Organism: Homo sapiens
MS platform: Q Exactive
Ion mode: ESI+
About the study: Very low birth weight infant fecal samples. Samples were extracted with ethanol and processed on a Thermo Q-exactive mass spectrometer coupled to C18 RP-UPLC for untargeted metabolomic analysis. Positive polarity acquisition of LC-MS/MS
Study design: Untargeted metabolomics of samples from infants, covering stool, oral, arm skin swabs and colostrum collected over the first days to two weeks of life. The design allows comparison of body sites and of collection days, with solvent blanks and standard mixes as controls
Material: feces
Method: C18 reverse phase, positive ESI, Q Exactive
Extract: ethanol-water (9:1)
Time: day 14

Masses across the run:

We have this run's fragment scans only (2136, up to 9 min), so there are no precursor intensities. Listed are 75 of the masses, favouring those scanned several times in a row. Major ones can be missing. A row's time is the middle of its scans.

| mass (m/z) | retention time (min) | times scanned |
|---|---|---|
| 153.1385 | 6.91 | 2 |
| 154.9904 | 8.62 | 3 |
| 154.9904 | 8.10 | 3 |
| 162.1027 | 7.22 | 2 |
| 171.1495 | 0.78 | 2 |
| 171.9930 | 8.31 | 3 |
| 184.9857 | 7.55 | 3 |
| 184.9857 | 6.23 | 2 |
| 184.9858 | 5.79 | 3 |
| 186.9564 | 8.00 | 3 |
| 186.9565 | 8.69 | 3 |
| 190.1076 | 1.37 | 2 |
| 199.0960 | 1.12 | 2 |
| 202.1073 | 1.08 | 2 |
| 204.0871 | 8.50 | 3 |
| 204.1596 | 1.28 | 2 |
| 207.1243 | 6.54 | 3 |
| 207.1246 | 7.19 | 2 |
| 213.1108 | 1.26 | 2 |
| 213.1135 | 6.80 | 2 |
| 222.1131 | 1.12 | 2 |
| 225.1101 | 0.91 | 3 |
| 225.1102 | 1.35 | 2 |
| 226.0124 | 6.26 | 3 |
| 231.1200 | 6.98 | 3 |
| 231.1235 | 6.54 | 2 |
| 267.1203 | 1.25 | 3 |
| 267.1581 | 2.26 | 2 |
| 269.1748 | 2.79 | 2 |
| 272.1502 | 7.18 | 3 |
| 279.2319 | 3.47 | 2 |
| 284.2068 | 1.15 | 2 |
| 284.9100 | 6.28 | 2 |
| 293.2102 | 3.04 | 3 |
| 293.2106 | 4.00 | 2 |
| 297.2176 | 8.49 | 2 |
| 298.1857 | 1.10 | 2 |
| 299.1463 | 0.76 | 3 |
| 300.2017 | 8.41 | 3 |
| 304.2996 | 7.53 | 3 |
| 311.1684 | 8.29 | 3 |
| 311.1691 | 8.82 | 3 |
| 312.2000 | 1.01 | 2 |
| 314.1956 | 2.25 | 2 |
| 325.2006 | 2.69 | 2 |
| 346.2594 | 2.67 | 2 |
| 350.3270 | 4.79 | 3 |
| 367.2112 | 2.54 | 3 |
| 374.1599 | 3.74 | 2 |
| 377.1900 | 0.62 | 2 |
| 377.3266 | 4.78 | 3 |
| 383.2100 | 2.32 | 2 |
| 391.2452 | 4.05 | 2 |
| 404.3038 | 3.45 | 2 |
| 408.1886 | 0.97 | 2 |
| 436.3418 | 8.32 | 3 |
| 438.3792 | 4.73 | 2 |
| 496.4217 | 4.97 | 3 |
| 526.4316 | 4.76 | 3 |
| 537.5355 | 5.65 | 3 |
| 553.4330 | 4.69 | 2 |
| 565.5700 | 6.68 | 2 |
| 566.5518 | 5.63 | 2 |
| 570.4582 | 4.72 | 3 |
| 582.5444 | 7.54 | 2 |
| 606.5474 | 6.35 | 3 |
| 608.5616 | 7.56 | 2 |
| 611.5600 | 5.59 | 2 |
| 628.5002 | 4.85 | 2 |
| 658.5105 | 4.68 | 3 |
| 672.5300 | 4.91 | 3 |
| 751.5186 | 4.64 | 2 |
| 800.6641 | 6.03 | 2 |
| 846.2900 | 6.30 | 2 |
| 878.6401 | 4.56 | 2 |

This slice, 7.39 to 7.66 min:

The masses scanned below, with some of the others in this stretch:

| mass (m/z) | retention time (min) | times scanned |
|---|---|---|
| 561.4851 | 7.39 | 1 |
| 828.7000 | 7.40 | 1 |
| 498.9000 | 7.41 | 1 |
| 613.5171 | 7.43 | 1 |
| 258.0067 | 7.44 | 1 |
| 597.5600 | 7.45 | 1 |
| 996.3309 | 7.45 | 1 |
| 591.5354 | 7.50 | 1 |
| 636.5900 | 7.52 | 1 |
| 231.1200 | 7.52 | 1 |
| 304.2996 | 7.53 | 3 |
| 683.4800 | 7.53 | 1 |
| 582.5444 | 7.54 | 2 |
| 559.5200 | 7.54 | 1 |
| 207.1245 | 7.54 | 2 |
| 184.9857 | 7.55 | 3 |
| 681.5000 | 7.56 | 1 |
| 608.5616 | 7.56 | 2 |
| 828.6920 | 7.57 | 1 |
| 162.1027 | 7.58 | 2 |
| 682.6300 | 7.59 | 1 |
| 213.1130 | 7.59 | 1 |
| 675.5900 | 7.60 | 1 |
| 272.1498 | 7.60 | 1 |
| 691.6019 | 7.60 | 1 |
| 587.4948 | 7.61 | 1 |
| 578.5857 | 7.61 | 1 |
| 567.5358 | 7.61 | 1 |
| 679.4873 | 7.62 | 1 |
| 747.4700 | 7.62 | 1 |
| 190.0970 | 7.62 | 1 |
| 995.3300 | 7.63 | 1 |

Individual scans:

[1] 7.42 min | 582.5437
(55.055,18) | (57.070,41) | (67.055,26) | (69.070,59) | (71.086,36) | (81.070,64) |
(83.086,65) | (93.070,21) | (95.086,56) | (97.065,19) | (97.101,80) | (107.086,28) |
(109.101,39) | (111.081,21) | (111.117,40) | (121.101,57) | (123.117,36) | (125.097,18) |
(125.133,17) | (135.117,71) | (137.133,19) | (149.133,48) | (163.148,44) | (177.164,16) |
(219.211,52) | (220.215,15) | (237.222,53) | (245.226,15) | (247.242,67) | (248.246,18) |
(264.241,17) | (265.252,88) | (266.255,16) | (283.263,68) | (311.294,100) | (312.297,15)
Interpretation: Ion formula C36H72NO4+; adduct and structure open. Likely class: Fatty Acyls.
Peaks:
  55.055: C4H7+
  57.070: C4H9+
  67.055: C5H7+
  69.070: C5H9+
  71.086: C5H11+
  81.070: C6H9+
  83.086: C6H11+
  93.070: C7H9+
  95.086: C7H11+
  97.065: C6H9O+
  97.101: C7H13+
  107.086: C8H11+
  109.101: C8H13+
  111.081: C7H11O+
  111.117: C8H15+
  121.101: C9H13+
  123.117: C9H15+
  125.097: C8H13O+
  125.133: C9H17+
  135.117: C10H15+
  137.133: C10H17+
  149.133: C11H17+
  163.148: C12H19+
  177.164: C13H21+
  219.211: C16H27+
  237.222: C16H29O+
  245.226: C18H29+
  247.242: C18H31+
  265.252: C18H33O+
  283.263: C18H35O2+
  311.294: C20H39O2+

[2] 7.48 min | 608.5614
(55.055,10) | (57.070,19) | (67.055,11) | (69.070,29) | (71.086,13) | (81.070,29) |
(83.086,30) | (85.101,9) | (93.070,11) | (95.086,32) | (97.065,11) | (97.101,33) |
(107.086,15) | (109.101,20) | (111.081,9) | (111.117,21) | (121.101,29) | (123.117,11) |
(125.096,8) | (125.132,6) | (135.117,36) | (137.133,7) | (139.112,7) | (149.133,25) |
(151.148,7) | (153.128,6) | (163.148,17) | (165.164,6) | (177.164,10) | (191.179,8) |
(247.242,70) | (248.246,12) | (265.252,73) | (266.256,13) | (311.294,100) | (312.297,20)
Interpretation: Ion C38H74NO4+, likely [M+NH4]+ of C38H70O4; structure open.
Peaks:
  55.055: C4H7+
  57.070: C4H9+
  67.055: C5H7+
  69.070: C5H9+
  71.086: C5H11+
  81.070: C6H9+
  83.086: C6H11+
  85.101: C6H13+
  93.070: C7H9+
  95.086: C7H11+
  97.065: C6H9O+
  97.101: C7H13+
  107.086: C8H11+
  109.101: C8H13+
  111.081: C7H11O+
  111.117: C8H15+
  121.101: C9H13+
  123.117: C9H15+
  125.096: C8H13O+
  125.132: C9H17+
  135.117: C10H15+
  137.133: C10H17+
  139.112: C9H15O+
  149.133: C11H17+
  151.148: C11H19+
  153.128: C10H17O+
  163.148: C12H19+
  165.164: C12H21+
  177.164: C13H21+
  191.179: C14H23+
  247.242: C18H31+
  265.252: C18H33O+
  311.294: C20H39O2+
Ranked candidates for C38H70O4 [M+NH4]+:
  Polyoxyethylene dioleate, CCCCCCCCC=CCCCCCCCC(=O)OCCOC(=O)CCCCCCCC=CCCCCCCCC: 0.21
  1-[(Z)-octadec-9-enoyl]oxyethyl (Z)-octadec-9-enoate, CCCCCCCCC=CCCCCCCCC(=O)OC(C)OC(=O)CCCCCCCC=CCCCCCCCC: 0.17
  not listed: 0.62

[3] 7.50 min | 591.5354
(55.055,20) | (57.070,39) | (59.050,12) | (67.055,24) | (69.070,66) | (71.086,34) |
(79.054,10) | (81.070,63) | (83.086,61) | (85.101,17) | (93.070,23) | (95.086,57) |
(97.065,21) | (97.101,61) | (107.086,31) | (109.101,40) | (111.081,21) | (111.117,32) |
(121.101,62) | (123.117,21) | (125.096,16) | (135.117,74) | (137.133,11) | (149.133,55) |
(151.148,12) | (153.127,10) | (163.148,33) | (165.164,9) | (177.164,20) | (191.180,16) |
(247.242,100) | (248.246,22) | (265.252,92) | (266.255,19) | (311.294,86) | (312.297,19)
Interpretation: Appears at about the same time as scan 2, and together they fit one molecule, C38H70O4, as [M+NH4]+ there and [M+H]+ here. The ion is then C38H71O4+.
Peaks:
  55.055: C4H7+
  57.070: C4H9+
  67.055: C5H7+
  69.070: C5H9+
  71.086: C5H11+
  79.054: C6H7+
  81.070: C6H9+
  83.086: C6H11+
  85.101: C6H13+
  93.070: C7H9+
  95.086: C7H11+
  97.101: C7H13+
  107.086: C8H11+
  109.101: C8H13+
  111.081: C7H11O+
  111.117: C8H15+
  121.101: C9H13+
  123.117: C9H15+
  125.096: C8H13O+
  135.117: C10H15+
  137.133: C10H17+
  149.133: C11H17+
  151.148: C11H19+
  163.148: C12H19+
  165.164: C12H21+
  177.164: C13H21+
  191.180: C14H23+
  247.242: C18H31+
  265.252: C18H33O+

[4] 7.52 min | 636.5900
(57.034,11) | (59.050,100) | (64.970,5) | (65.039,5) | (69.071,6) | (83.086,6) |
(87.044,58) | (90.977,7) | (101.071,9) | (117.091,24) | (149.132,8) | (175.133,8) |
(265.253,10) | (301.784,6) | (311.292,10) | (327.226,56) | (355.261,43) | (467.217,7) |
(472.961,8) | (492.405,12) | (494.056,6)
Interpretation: Small ions: 149.132 C11H17+, 101.071 C4H9N2O+, 87.044 C4H7O2+, 83.086 C6H11+, 69.071 C5H9+, 59.050 C3H7O+, 57.034 C3H5O+.

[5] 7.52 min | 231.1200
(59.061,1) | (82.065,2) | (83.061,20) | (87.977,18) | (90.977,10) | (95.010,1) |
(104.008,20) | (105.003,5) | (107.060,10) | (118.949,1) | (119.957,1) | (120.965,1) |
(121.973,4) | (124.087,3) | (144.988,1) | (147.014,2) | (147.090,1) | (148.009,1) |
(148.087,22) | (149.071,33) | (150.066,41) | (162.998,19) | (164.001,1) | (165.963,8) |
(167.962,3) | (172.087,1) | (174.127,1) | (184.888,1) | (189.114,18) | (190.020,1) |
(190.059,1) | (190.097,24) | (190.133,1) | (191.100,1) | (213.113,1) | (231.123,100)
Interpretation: Small ions: 107.060 C6H7N2+, 83.061 C4H7N2+.

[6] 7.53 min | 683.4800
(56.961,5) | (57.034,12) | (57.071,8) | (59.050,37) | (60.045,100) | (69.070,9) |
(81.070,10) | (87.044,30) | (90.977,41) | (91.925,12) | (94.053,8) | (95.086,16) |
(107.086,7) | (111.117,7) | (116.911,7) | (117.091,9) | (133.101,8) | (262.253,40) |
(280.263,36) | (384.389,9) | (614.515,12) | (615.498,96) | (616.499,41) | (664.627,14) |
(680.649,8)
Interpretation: Small ions: 133.101 C10H13+, 111.117 C8H15+, 107.086 C8H11+, 95.086 C7H11+, 87.044 C4H7O2+, 81.070 C6H9+, 69.070 C5H9+, 60.045 C2H6NO+, 59.050 C3H7O+, 57.071 C4H9+, 57.034 C3H5O+.

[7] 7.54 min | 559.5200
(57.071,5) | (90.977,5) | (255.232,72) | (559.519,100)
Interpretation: [M+Na]+ of C34H68N2O2; a weak lead is N-[2-(hexadecanoylamino)ethyl]hexadecanamide, CCCCCCCCCCCCCCCC(=O)NCCNC(=O)CCCCCCCCCCCCCCC or something close to it. Another ion of the same compound would help confirm this.
Peaks:
  57.071: C4H9+
  255.232: C16H31O2+
  559.519: C34H68N2NaO2+ precursor

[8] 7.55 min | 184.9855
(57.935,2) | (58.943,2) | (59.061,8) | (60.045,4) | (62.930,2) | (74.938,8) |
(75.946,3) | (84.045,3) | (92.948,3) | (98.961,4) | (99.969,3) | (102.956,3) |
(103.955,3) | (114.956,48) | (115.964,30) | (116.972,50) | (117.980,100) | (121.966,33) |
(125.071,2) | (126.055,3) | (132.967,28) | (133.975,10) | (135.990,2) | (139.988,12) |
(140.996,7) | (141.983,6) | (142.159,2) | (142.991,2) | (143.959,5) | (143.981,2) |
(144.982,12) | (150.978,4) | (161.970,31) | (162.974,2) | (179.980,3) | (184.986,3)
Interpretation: Reads as inorganic or metal-containing ion.

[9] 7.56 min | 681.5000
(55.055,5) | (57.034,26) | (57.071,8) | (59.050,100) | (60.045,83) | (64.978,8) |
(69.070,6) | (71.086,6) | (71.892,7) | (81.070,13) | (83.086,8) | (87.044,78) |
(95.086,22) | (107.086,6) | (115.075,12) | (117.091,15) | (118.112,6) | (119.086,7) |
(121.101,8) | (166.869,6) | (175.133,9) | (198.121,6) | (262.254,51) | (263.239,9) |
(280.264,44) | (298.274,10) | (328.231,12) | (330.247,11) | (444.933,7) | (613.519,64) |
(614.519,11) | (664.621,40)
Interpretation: Small ions: 121.101 C9H13+, 119.086 C9H11+, 107.086 C8H11+, 95.086 C7H11+, 87.044 C4H7O2+, 83.086 C6H11+, 81.070 C6H9+, 71.086 C5H11+, 69.070 C5H9+, 60.045 C2H6NO+, 59.050 C3H7O+, 57.071 C4H9+, 57.034 C3H5O+.

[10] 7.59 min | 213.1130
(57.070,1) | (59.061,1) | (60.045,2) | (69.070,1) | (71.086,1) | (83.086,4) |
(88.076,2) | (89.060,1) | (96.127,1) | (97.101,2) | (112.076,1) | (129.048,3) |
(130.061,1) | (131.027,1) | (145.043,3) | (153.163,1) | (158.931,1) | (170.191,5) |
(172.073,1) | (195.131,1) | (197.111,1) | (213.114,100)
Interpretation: Ion formula probably C12H13N4+. Another ion of the same compound would help confirm this.

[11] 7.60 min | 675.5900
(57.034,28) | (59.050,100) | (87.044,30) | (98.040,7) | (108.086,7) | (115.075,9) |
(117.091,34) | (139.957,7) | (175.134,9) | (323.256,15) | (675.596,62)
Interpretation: Small ions: 87.044 C4H7O2+, 59.050 C3H7O+, 57.034 C3H5O+. Formula candidates: C38H79N2O7+, score 0.17; C41H80NaO5+, score 0.09.

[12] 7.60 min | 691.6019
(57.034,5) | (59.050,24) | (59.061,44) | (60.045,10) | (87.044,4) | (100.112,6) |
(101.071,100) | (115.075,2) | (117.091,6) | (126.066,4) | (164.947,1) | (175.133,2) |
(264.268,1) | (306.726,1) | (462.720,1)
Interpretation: Small ions: 101.071 C4H9N2O+, 100.112 C6H14N+, 60.045 C2H6NO+, 59.061 C2H7N2+, 59.050 C3H7O+.

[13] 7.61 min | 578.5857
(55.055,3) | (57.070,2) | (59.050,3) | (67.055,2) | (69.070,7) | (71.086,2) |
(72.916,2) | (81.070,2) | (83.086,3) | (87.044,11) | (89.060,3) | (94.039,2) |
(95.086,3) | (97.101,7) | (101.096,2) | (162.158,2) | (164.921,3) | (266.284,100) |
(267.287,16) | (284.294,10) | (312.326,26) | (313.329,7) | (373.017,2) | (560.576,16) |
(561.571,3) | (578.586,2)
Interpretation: Ion formula C38H76NO2+; adduct and structure open.
Peaks:
  69.070: C5H9+
  87.044: C4H7O2+
  97.101: C7H13+
  266.284: C18H36N+
  284.294: C18H38NO+
  312.326: C20H42NO+
  560.576: C38H74NO+ loss of H2O
  578.586: C38H76NO2+ precursor

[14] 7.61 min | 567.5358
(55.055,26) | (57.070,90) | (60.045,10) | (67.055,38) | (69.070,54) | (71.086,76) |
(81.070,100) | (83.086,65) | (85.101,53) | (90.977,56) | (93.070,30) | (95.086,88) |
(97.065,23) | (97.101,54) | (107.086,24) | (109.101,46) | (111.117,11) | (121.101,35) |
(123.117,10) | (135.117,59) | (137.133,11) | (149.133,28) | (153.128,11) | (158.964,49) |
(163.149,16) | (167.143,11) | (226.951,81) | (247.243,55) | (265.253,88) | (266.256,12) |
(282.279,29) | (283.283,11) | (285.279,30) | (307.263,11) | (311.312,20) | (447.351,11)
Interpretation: Ion formula C36H71O4+; adduct and structure open.
Peaks:
  55.055: C4H7+
  57.070: C4H9+
  67.055: C5H7+
  69.070: C5H9+
  71.086: C5H11+
  81.070: C6H9+
  83.086: C6H11+
  85.101: C6H13+
  93.070: C7H9+
  95.086: C7H11+
  97.065: C6H9O+
  97.101: C7H13+
  107.086: C8H11+
  109.101: C8H13+
  111.117: C8H15+
  121.101: C9H13+
  123.117: C9H15+
  135.117: C10H15+
  137.133: C10H17+
  149.133: C11H17+
  153.128: C10H17O+
  163.149: C12H19+
  167.143: C11H19O+
  247.243: C18H31+
  265.253: C18H33O+
  285.279: C18H37O2+
  307.263: C20H35O2+

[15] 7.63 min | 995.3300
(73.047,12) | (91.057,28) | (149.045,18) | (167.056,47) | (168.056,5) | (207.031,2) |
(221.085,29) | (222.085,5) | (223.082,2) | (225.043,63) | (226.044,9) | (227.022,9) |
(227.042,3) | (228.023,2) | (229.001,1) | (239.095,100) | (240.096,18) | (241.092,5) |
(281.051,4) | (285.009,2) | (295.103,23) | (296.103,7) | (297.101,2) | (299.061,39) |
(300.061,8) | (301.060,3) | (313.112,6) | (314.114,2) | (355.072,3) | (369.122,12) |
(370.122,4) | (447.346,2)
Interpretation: Reads as siloxane background ion.

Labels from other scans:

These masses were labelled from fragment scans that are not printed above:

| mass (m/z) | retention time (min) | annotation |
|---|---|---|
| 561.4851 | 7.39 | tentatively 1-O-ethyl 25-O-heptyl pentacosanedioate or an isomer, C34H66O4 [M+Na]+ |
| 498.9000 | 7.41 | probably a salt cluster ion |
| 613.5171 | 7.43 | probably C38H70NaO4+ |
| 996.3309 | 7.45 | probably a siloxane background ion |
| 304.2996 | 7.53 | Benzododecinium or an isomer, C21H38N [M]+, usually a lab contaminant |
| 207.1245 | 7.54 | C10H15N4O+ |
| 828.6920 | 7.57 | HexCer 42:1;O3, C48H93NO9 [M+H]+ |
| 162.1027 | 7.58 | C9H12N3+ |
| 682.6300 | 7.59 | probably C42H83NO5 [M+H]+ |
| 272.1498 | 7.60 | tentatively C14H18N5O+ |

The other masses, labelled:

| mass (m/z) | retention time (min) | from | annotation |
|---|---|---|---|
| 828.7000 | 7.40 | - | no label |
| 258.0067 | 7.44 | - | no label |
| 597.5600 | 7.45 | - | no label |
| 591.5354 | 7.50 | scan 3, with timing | probably [M+H]+ of the molecule that gives 608.5616 (C38H70O4) |
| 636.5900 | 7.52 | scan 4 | no label |
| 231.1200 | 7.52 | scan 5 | no label |
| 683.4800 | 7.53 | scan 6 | no label |
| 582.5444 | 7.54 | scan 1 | C36H72NO4+ |
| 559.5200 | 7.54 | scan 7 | tentatively N-[2-(hexadecanoylamino)ethyl]hexadecanamide or an isomer, C34H68N2O2 [M+Na]+, usually a lab contaminant |
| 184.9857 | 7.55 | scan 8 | probably an inorganic or metal-containing ion |
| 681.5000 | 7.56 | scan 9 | no label |
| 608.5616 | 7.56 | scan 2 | probably C38H70O4 [M+NH4]+ |
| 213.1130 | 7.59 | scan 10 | tentatively C12H13N4+ |
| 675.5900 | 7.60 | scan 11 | no label |
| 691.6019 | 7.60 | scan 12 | no label |
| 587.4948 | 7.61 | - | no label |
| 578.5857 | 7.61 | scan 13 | C38H76NO2+ |
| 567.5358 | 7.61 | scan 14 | C36H71O4+ |
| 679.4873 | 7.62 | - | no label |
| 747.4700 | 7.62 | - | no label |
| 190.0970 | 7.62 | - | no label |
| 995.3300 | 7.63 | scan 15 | probably a siloxane background ion |

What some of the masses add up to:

- At 7.56 min, 2 masses probably come from one molecule, C38H70O4: 608.5616 [M+NH4]+ and 591.5354 [M+H]+.